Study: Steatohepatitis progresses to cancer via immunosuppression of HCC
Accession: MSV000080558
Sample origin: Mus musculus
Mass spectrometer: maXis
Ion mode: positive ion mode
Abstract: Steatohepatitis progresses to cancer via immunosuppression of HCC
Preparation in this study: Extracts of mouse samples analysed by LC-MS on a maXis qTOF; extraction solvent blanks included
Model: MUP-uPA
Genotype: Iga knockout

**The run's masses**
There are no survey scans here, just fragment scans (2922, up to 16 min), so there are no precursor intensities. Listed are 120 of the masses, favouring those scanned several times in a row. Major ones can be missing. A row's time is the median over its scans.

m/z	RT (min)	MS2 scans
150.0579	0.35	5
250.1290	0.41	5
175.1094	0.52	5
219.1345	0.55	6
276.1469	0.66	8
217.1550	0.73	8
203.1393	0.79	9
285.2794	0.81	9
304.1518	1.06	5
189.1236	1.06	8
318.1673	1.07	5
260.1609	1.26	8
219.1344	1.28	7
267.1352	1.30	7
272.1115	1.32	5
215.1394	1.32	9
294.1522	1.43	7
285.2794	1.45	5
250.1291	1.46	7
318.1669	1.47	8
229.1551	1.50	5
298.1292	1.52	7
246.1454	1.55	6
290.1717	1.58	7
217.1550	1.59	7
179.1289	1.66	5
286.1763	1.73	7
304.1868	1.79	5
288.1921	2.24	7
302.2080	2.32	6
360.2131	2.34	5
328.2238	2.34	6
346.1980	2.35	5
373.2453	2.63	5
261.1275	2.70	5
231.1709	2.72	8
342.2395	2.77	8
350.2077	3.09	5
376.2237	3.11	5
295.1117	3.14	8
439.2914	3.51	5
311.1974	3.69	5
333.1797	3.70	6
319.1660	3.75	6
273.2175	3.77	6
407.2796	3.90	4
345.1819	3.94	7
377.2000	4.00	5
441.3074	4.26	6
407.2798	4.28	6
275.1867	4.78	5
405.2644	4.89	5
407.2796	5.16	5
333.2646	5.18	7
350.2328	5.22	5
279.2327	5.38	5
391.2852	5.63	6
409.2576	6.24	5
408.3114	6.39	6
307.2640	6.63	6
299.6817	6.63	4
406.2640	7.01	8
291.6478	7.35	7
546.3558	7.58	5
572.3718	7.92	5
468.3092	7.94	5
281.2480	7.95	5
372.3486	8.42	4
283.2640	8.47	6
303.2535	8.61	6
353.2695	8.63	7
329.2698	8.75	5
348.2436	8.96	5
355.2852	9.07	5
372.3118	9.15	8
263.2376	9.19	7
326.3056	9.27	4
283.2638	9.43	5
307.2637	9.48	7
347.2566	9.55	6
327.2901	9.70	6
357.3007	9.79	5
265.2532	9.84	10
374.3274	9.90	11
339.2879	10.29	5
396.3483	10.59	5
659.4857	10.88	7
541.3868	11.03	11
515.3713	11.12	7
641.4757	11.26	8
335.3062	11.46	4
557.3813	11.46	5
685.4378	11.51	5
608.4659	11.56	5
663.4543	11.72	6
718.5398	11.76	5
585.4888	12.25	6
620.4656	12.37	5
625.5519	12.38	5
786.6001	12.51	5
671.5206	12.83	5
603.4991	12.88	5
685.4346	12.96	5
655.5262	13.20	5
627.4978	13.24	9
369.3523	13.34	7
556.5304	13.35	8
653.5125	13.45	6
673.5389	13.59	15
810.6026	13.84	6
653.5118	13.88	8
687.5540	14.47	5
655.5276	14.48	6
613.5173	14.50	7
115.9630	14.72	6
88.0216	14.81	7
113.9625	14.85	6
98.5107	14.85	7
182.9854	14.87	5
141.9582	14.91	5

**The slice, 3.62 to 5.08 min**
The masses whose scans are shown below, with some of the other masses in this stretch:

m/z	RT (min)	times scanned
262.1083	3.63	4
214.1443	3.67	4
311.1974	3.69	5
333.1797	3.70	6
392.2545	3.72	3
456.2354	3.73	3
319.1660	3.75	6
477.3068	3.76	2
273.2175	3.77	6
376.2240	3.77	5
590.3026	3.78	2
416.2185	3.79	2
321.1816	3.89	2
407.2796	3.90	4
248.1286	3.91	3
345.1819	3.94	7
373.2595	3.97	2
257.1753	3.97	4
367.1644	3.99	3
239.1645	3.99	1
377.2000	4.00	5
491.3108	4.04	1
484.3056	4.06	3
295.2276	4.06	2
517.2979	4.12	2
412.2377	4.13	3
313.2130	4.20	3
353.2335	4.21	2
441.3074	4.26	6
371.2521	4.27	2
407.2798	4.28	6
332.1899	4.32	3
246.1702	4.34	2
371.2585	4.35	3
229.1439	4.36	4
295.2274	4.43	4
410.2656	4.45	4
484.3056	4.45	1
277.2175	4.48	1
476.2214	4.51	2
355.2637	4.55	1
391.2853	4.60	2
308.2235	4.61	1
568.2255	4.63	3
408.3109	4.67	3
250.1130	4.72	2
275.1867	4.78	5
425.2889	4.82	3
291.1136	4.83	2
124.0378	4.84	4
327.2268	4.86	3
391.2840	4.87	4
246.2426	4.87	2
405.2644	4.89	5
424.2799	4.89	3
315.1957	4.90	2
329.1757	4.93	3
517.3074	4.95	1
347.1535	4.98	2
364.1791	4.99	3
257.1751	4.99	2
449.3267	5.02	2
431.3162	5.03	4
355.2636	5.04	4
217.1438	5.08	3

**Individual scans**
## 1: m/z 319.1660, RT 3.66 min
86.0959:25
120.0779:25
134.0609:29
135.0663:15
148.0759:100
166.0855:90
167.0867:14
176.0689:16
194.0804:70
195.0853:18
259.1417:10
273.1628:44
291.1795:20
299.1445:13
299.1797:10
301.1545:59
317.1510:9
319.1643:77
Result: C17H23N2O4+; most likely C17H22N2O4 as [M+H]+. No structure assigned. A better scan would help confirm this.
Fragment ions: 319.1643 = C17H23N2O4+ precursor | 301.1545 = C17H21N2O3+ (H2O lost) | 194.0804 = C10H12NO3+ | 166.0855 = C9H12NO2+ | 148.0759 = C9H10NO+ | 86.0959 = C5H12N+
Candidates for C17H22N2O4 [M+H]+, with the chance of each: CCc1c(Cc2[nH]c(C(=O)O)c(C)c2CC)[nH]c(C(=O)O)c1C: 0.13 | not listed: 0.87

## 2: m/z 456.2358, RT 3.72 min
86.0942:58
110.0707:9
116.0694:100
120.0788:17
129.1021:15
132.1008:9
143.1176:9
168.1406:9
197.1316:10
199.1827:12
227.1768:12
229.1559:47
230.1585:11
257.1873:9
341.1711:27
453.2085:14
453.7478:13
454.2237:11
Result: By mass alone: 143.1176 C7H15N2O+, 129.1021 C6H13N2O+, 110.0707 C5H8N3+.

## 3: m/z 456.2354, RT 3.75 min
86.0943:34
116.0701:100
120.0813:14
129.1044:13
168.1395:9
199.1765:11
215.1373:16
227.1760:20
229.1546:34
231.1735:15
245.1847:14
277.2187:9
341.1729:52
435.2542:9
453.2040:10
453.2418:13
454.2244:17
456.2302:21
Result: By mass alone: 116.0701 C5H10NO2+.

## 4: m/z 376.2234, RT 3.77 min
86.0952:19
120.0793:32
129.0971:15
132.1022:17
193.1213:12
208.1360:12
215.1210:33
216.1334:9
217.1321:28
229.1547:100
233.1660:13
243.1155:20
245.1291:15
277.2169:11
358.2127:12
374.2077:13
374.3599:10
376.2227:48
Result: C20H30N3O4+; most likely C20H29N3O4 as [M+H]+. No structure assigned.
Fragment ions: 376.2227 = C20H30N3O4+ precursor | 358.2127 = C20H28N3O3+ (H2O lost) | 277.2169 = C18H29O2+ (C2HN3O2 lost) | 245.1291 = C14H17N2O2+ | 243.1155 = C19H15+ | 229.1547 = C11H21N2O3+ | 216.1334 = C9H18N3O3+ | 193.1213 = C12H17O2+ | 132.1022 = C6H14NO2+
Candidates for C20H29N3O4 [M+H]+, with the chance of each: Phe-Pro-Ile, CCC(C)C(NC(=O)C1CCCN1C(=O)C(N)Cc1ccccc1)C(=O)O: 0.38 | CC(C)C(NC(=O)C1CCN(C(=O)C(N)Cc2ccccc2)CC1)C(=O)O: 0.10 | Ile-Phe-Pro, CCC(C)C(N)C(=O)NC(Cc1ccccc1)C(=O)N1CCCC1C(=O)O: 0.04 | not listed: 0.48

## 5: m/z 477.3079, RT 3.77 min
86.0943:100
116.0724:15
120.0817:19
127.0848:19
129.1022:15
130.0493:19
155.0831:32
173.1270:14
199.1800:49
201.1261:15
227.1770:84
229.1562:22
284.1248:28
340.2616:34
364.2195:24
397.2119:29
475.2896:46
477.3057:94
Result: By mass alone: 130.0493 C5H8NO3+, 129.1022 C6H13N2O+.

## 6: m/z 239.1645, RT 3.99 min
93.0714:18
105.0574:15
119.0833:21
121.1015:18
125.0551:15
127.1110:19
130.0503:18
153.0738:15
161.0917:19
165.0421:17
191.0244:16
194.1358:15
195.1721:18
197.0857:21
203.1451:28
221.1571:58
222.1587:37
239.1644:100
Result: Best ion formula, uncertain: C14H23O3+. Much of the strong signal is not assigned to this ion.

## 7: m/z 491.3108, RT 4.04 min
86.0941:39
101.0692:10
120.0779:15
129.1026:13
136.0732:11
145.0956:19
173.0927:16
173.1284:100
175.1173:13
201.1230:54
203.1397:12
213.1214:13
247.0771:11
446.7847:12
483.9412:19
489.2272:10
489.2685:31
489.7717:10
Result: By mass alone: 173.1284 C8H17N2O2+, 129.1026 C6H13N2O+.

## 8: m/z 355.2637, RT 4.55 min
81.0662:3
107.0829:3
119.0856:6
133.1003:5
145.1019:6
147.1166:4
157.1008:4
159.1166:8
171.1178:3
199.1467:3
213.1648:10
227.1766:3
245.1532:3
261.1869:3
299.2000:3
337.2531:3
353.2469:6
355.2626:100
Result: Ion formula C24H35O2+; adduct and structure open. May be an in-source fragment.

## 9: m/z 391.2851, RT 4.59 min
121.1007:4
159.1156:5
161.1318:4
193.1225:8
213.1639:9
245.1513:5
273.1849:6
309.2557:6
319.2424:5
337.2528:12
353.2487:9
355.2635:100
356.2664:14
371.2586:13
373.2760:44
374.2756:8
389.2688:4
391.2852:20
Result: Ion formula C24H39O4+; adduct and structure open. Likely class: Steroids and steroid derivatives.
Fragment ions: 391.2852 = C24H39O4+ precursor | 355.2635 = C24H35O2+ (2 H2O lost) | 337.2528 = C24H33O+ (3 H2O lost) | 319.2424 = C24H31+ | 273.1849 = C18H25O2+ | 213.1639 = C16H21+ | 193.1225 = C12H17O2+ | 159.1156 = C12H15+ | 121.1007 = C9H13+
Candidates, with the chance of each: 3beta-Hydroxy-11-oxo-5beta-cholan-24-oic Acid, CC(CCC(=O)O)C1CCC2C3CCC4CC(O)CCC4(C)C3C(=O)CC12C as [M+H]+: 0.06 | cholic acid, CC(CCC(=O)O)C1CCC2C3C(O)CC4CC(O)CCC4(C)C3CC(O)C12C as [M+H-H2O]+: 0.04 | 3a,7k-chenodeoxy-cholic-acid, CC(CCC(=O)O)C1CCC2C3C(=O)CC4CC(O)CCC4(C)C3CCC12C as [M+H]+: 0.04 | not listed: 0.86

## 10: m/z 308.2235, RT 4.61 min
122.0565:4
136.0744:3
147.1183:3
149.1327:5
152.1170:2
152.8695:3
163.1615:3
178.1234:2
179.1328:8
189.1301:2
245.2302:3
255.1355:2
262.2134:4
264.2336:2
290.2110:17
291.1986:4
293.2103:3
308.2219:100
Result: Best ion formula, uncertain: C18H30NO3+. A better scan would help confirm this.

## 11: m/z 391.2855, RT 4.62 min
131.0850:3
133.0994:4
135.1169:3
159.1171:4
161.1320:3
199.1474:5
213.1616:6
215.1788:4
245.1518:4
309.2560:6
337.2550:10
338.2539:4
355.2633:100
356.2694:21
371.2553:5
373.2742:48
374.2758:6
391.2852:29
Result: [M+H]+ of C24H38O4; probably 12-Ketolithocholic acid, CC(CCC(=O)O)C1CCC2C3CCC4CC(O)CCC4(C)C3CC(=O)C12C or a near isomer. Likely class: Steroids and steroid derivatives.
Fragment ions: 391.2852 = C24H39O4+ precursor | 373.2742 = C24H37O3+ (H2O lost) | 355.2633 = C24H35O2+ (2 H2O lost) | 309.2560 = C23H33+ | 215.1788 = C16H23+ | 199.1474 = C15H19+
Candidates for C24H38O4 [M+H]+, with the chance of each: 12-Ketolithocholic acid, CC(CCC(=O)O)C1CCC2C3CCC4CC(O)CCC4(C)C3CC(=O)C12C: 0.29 | CC(CCC(=O)O)C1CCC2C3CCC4CCCCC4(C)C3C(=O)C(O)C12C: 0.07 | 3beta-Hydroxy-11-oxo-5beta-cholan-24-oic Acid, CC(CCC(=O)O)C1CCC2C3CCC4CC(O)CCC4(C)C3C(=O)CC12C: 0.04 | 3a,7k-chenodeoxy-cholic-acid, CC(CCC(=O)O)C1CCC2C3C(=O)CC4CC(O)CCC4(C)C3CCC12C: 0.04 | 7beta-Hydroxy-12-oxo-5beta-cholan-24-oic Acid, CC(CCC(=O)O)C1CCC2C3C(O)CC4CCCCC4(C)C3CC(=O)C12C: 0.04 | not listed: 0.52

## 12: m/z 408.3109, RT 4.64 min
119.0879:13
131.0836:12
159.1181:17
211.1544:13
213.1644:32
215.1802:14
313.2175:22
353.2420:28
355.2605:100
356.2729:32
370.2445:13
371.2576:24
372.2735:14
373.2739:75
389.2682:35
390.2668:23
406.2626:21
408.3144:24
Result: Comes out with scan 11, and the two masses fit one molecule, C24H38O4, as [M+H]+ there and [M+NH4]+ here. So this ion is probably C24H42NO4+.

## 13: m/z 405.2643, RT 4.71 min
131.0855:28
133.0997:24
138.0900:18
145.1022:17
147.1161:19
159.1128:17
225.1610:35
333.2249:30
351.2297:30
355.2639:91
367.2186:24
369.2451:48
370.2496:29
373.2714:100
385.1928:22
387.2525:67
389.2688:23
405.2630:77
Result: Ion formula C24H37O5+; adduct and structure open.

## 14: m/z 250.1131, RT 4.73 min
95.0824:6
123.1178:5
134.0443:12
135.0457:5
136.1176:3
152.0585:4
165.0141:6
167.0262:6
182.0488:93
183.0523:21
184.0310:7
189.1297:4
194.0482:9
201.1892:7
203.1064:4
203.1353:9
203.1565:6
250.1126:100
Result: [M+H]+ of C11H15N5S; best candidate, uncertain: N-(3-methylbut-2-enyl)-2-methylsulfanyl-7H-purin-6-amine, CSc1nc(NCC=C(C)C)c2[nH]cnc2n1. A better scan would help confirm this.
Fragment ions: 250.1126 = C11H16N5S+ precursor | 194.0482 = C7H8N5S+ (C4H8 lost) | 182.0488 = C6H8N5S+ (C5H8 lost)
Candidates for C11H15N5S [M+H]+, with the chance of each: N-(3-methylbut-2-enyl)-2-methylsulfanyl-7H-purin-6-amine, CSc1nc(NCC=C(C)C)c2[nH]cnc2n1: 0.53 | not listed: 0.47

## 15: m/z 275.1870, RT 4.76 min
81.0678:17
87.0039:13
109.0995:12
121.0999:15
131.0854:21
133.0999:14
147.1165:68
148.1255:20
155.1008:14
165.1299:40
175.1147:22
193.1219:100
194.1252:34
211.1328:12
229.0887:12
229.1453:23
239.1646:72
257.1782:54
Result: Ion formula C14H27O5+; adduct and structure open. A better scan would help confirm this.

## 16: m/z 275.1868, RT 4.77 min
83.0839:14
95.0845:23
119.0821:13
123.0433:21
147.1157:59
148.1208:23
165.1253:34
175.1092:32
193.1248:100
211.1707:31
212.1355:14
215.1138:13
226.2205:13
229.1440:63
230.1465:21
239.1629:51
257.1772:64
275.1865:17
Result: Ion formula C14H27O5+; adduct and structure open. A better scan would help confirm this. Much of the strong signal is not assigned to this ion.

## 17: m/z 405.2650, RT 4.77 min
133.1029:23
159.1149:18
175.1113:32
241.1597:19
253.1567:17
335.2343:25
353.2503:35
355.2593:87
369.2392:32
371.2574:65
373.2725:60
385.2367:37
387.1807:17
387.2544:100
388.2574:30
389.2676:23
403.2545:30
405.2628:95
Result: Best ion formula, uncertain: C24H37O5+.

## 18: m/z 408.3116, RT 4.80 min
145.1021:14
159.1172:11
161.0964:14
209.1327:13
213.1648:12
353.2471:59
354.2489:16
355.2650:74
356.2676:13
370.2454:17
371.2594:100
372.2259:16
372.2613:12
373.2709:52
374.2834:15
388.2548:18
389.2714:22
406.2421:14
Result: Elutes with scan 11, and together they fit one molecule, C24H38O4, as [M+H]+ there and [M+NH4]+ here. The ion is then C24H42NO4+.

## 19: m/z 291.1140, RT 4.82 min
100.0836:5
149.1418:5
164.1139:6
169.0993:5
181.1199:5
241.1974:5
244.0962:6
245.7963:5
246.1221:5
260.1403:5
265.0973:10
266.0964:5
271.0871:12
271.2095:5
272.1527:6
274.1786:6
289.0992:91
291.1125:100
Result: Best ion formula, uncertain: C18H15N2O2+. A better scan would help confirm this.

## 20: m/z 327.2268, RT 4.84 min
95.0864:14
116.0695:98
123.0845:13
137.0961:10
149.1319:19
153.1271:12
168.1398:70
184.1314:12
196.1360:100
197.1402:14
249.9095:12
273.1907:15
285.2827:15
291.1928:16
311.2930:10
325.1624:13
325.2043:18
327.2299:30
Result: Best ion formula, uncertain: C17H31N2O4+. A better scan would help confirm this.

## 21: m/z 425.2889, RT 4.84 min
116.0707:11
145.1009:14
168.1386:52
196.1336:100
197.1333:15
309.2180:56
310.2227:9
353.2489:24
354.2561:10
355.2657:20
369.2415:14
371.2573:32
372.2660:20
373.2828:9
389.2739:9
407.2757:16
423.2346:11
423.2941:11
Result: Ion formula C24H41O6+; adduct and structure open. A better scan would help confirm this. Much of the strong signal is not assigned to this ion.

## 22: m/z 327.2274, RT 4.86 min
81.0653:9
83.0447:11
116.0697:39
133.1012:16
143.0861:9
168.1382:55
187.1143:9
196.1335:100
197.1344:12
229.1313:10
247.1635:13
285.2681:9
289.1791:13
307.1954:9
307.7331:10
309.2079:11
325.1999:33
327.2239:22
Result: Best ion formula, uncertain: C17H31N2O4+. A better scan would help confirm this.
Fragment ions: 327.2239 = C17H31N2O4+ precursor | 196.1335 = C11H18NO2+ | 168.1382 = C10H18NO+ | 143.0861 = C11H11+ | 133.1012 = C10H13+ | 116.0697 = C5H10NO2+

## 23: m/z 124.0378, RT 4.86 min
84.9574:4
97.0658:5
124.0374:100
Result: Likely inorganic or metal-containing ion. A better scan would help confirm this.

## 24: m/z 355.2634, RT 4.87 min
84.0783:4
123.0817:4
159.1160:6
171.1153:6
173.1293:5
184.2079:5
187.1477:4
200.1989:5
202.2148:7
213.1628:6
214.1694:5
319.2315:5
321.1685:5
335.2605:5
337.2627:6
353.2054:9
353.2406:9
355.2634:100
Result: Best ion formula, uncertain: C24H35O2+.

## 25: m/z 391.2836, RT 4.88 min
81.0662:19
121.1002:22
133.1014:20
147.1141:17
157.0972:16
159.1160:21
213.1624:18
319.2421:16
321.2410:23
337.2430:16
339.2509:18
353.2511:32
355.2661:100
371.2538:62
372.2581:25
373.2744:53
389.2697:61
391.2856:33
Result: Best ion formula, uncertain: C24H39O4+.

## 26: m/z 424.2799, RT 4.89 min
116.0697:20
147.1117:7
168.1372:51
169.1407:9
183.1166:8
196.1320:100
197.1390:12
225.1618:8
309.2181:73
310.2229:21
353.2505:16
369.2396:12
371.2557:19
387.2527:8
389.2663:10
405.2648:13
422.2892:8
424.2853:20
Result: C22H38N3O5+; most likely C22H37N3O5 as [M+H]+. No structure assigned.
Fragment ions: 389.2663 = C22H35N3O3+• | 371.2557 = C22H33N3O2+• | 369.2396 = C22H31N3O2+• | 309.2181 = C20H27N3+• | 196.1320 = C11H18NO2+ | 183.1166 = C14H15+ | 168.1372 = C10H18NO+ | 147.1117 = C6H15N2O2+ | 116.0697 = C5H10NO2+

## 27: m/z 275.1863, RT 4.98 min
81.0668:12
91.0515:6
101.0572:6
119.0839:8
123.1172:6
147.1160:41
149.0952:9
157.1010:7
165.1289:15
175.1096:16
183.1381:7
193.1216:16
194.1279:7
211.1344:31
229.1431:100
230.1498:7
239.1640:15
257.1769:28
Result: C14H27O5+; most likely C14H26O5 as [M+H]+. No structure assigned.
Fragment ions: 239.1640 = C14H23O3+ (2 H2O lost) | 229.1431 = C12H21O4+ (C2H6O lost) | 193.1216 = C12H17O2+ | 183.1381 = C11H19O2+ (C3H8O3 lost) | 157.1010 = C12H13+ | 149.0952 = C10H13O+ | 147.1160 = C11H15+ | 123.1172 = C9H15+
Candidates for C14H26O5 [M+H]+, with the chance of each: 12-ethoxy-3-hydroxy-12-oxododecanoic acid, CCOC(=O)CCCCCCCCC(O)CC(=O)O: 0.21 | CCOC(=O)CC(O)CCCCCCCCC(=O)O (in silico): 0.09 | not listed: 0.70

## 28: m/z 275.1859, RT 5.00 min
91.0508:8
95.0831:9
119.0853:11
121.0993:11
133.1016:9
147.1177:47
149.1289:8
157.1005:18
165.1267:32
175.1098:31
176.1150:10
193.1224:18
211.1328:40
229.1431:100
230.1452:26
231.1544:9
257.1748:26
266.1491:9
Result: C14H27O5+; most likely C14H26O5 as [M+H]+. No structure assigned.
Fragment ions: 257.1748 = C14H25O4+ (H2O lost) | 229.1431 = C12H21O4+ (C2H6O lost) | 211.1328 = C12H19O3+ | 193.1224 = C12H17O2+ | 165.1267 = C11H17O+ | 157.1005 = C12H13+ | 133.1016 = C10H13+ | 119.0853 = C9H11+
Candidates for C14H26O5 [M+H]+, with the chance of each: 12-ethoxy-3-hydroxy-12-oxododecanoic acid, CCOC(=O)CCCCCCCCC(O)CC(=O)O: 0.21 | CCOC(=O)CC(O)CCCCCCCCC(=O)O (in silico): 0.09 | not listed: 0.70

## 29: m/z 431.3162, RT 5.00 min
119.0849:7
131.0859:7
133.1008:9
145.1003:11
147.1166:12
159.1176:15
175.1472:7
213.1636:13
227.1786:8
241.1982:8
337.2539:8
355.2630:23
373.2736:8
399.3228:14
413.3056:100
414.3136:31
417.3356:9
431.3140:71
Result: Ion formula C27H43O4+; adduct and structure open.
Fragment ions: 431.3140 = C27H43O4+ precursor | 414.3136 = C27H42O3+• | 413.3056 = C27H41O3+ (H2O lost) | 373.2736 = C24H37O3+ (C3H6O lost) | 355.2630 = C24H35O2+ (C3H8O2 lost) | 227.1786 = C17H23+ | 213.1636 = C16H21+ | 175.1472 = C13H19+ | 159.1176 = C12H15+ | 147.1166 = C11H15+ | 145.1003 = C11H13+ | 133.1008 = C10H13+ | 131.0859 = C10H11+ | 119.0849 = C9H11+

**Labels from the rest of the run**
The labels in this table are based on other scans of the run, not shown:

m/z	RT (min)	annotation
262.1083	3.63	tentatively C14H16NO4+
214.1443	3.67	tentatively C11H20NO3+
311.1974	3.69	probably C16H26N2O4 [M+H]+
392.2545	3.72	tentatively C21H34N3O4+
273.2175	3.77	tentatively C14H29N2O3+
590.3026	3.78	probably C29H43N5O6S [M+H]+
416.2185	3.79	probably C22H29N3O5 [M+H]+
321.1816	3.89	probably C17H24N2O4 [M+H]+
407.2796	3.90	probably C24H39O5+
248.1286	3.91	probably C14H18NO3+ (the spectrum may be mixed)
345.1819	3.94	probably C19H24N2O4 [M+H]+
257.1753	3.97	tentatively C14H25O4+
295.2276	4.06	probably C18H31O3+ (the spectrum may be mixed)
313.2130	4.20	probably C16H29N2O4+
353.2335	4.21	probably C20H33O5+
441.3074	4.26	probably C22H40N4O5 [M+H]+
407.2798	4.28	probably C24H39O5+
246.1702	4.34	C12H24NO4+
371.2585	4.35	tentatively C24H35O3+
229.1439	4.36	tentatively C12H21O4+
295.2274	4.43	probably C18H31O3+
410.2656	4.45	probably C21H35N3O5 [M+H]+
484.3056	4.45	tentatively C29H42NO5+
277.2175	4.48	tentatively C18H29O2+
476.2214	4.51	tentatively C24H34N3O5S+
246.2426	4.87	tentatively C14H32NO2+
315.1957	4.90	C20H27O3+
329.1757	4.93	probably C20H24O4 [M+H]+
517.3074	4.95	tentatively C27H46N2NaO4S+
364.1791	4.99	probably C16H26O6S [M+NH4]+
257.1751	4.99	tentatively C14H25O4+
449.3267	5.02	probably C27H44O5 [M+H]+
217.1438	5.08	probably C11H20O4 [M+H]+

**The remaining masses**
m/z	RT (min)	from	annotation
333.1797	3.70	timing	probably [M+Na]+ of the molecule that gives 311.1974 (C16H26N2O4)
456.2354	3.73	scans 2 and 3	unknown
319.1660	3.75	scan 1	probably C17H22N2O4 [M+H]+
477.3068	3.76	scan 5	unknown
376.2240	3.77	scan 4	probably C20H29N3O4 [M+H]+
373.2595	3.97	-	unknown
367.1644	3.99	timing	probably [M+Na]+ of the molecule that gives 345.1819 (C19H24N2O4)
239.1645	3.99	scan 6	tentatively C14H23O3+ (the spectrum may be mixed)
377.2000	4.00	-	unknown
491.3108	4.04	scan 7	unknown
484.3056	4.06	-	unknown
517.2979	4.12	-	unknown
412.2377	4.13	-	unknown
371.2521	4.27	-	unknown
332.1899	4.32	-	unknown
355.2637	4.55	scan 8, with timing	probably [M+H-2H2O]+ of the molecule that gives 391.2853 (likely 12-Ketolithocholic acid or an isomer)
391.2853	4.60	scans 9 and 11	likely 12-Ketolithocholic acid or an isomer, C24H38O4 [M+H]+
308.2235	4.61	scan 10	tentatively C18H30NO3+
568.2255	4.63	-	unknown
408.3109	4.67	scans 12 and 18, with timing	probably [M+NH4]+ of the molecule that gives 391.2853 (likely 12-Ketolithocholic acid or an isomer)
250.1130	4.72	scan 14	tentatively N-(3-methylbut-2-enyl)-2-methylsulfanyl-7H-purin-6-amine, C11H15N5S [M+H]+
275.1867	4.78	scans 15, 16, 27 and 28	probably C14H26O5 [M+H]+
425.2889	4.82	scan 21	probably C24H41O6+ (the spectrum may be mixed)
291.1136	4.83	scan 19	tentatively C18H15N2O2+
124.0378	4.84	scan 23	probably an inorganic or metal-containing ion
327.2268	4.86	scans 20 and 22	tentatively C17H31N2O4+
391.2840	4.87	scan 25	tentatively C24H39O4+
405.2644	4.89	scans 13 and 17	probably C24H37O5+
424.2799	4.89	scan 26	probably C22H37N3O5 [M+H]+
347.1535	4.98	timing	probably [M+H]+ of the molecule that gives 364.1791 (C16H26O6S)
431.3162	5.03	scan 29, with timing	probably [M+H-H2O]+ of the molecule that gives 449.3267 (C27H44O5)
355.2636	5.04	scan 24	tentatively C24H35O2+

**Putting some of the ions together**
- At 3.69 min, 2 masses probably come from one molecule, C16H26N2O4: 311.1974 [M+H]+ and 333.1797 [M+Na]+.
- At 3.94 min, 2 masses probably come from one molecule, C19H24N2O4: 345.1819 [M+H]+ and 367.1644 [M+Na]+.
- At 4.60 min, 3 masses probably come from one molecule, likely 12-Ketolithocholic acid or an isomer (C24H38O4): 391.2853 [M+H]+, 408.3109 [M+NH4]+ and 355.2637 [M+H-2H2O]+.
- At 4.99 min, 2 masses probably come from one molecule, C16H26O6S: 364.1791 [M+NH4]+ and 347.1535 [M+H]+.
- At 5.02 min, 2 masses probably come from one molecule, C27H44O5: 449.3267 [M+H]+ and 431.3162 [M+H-H2O]+.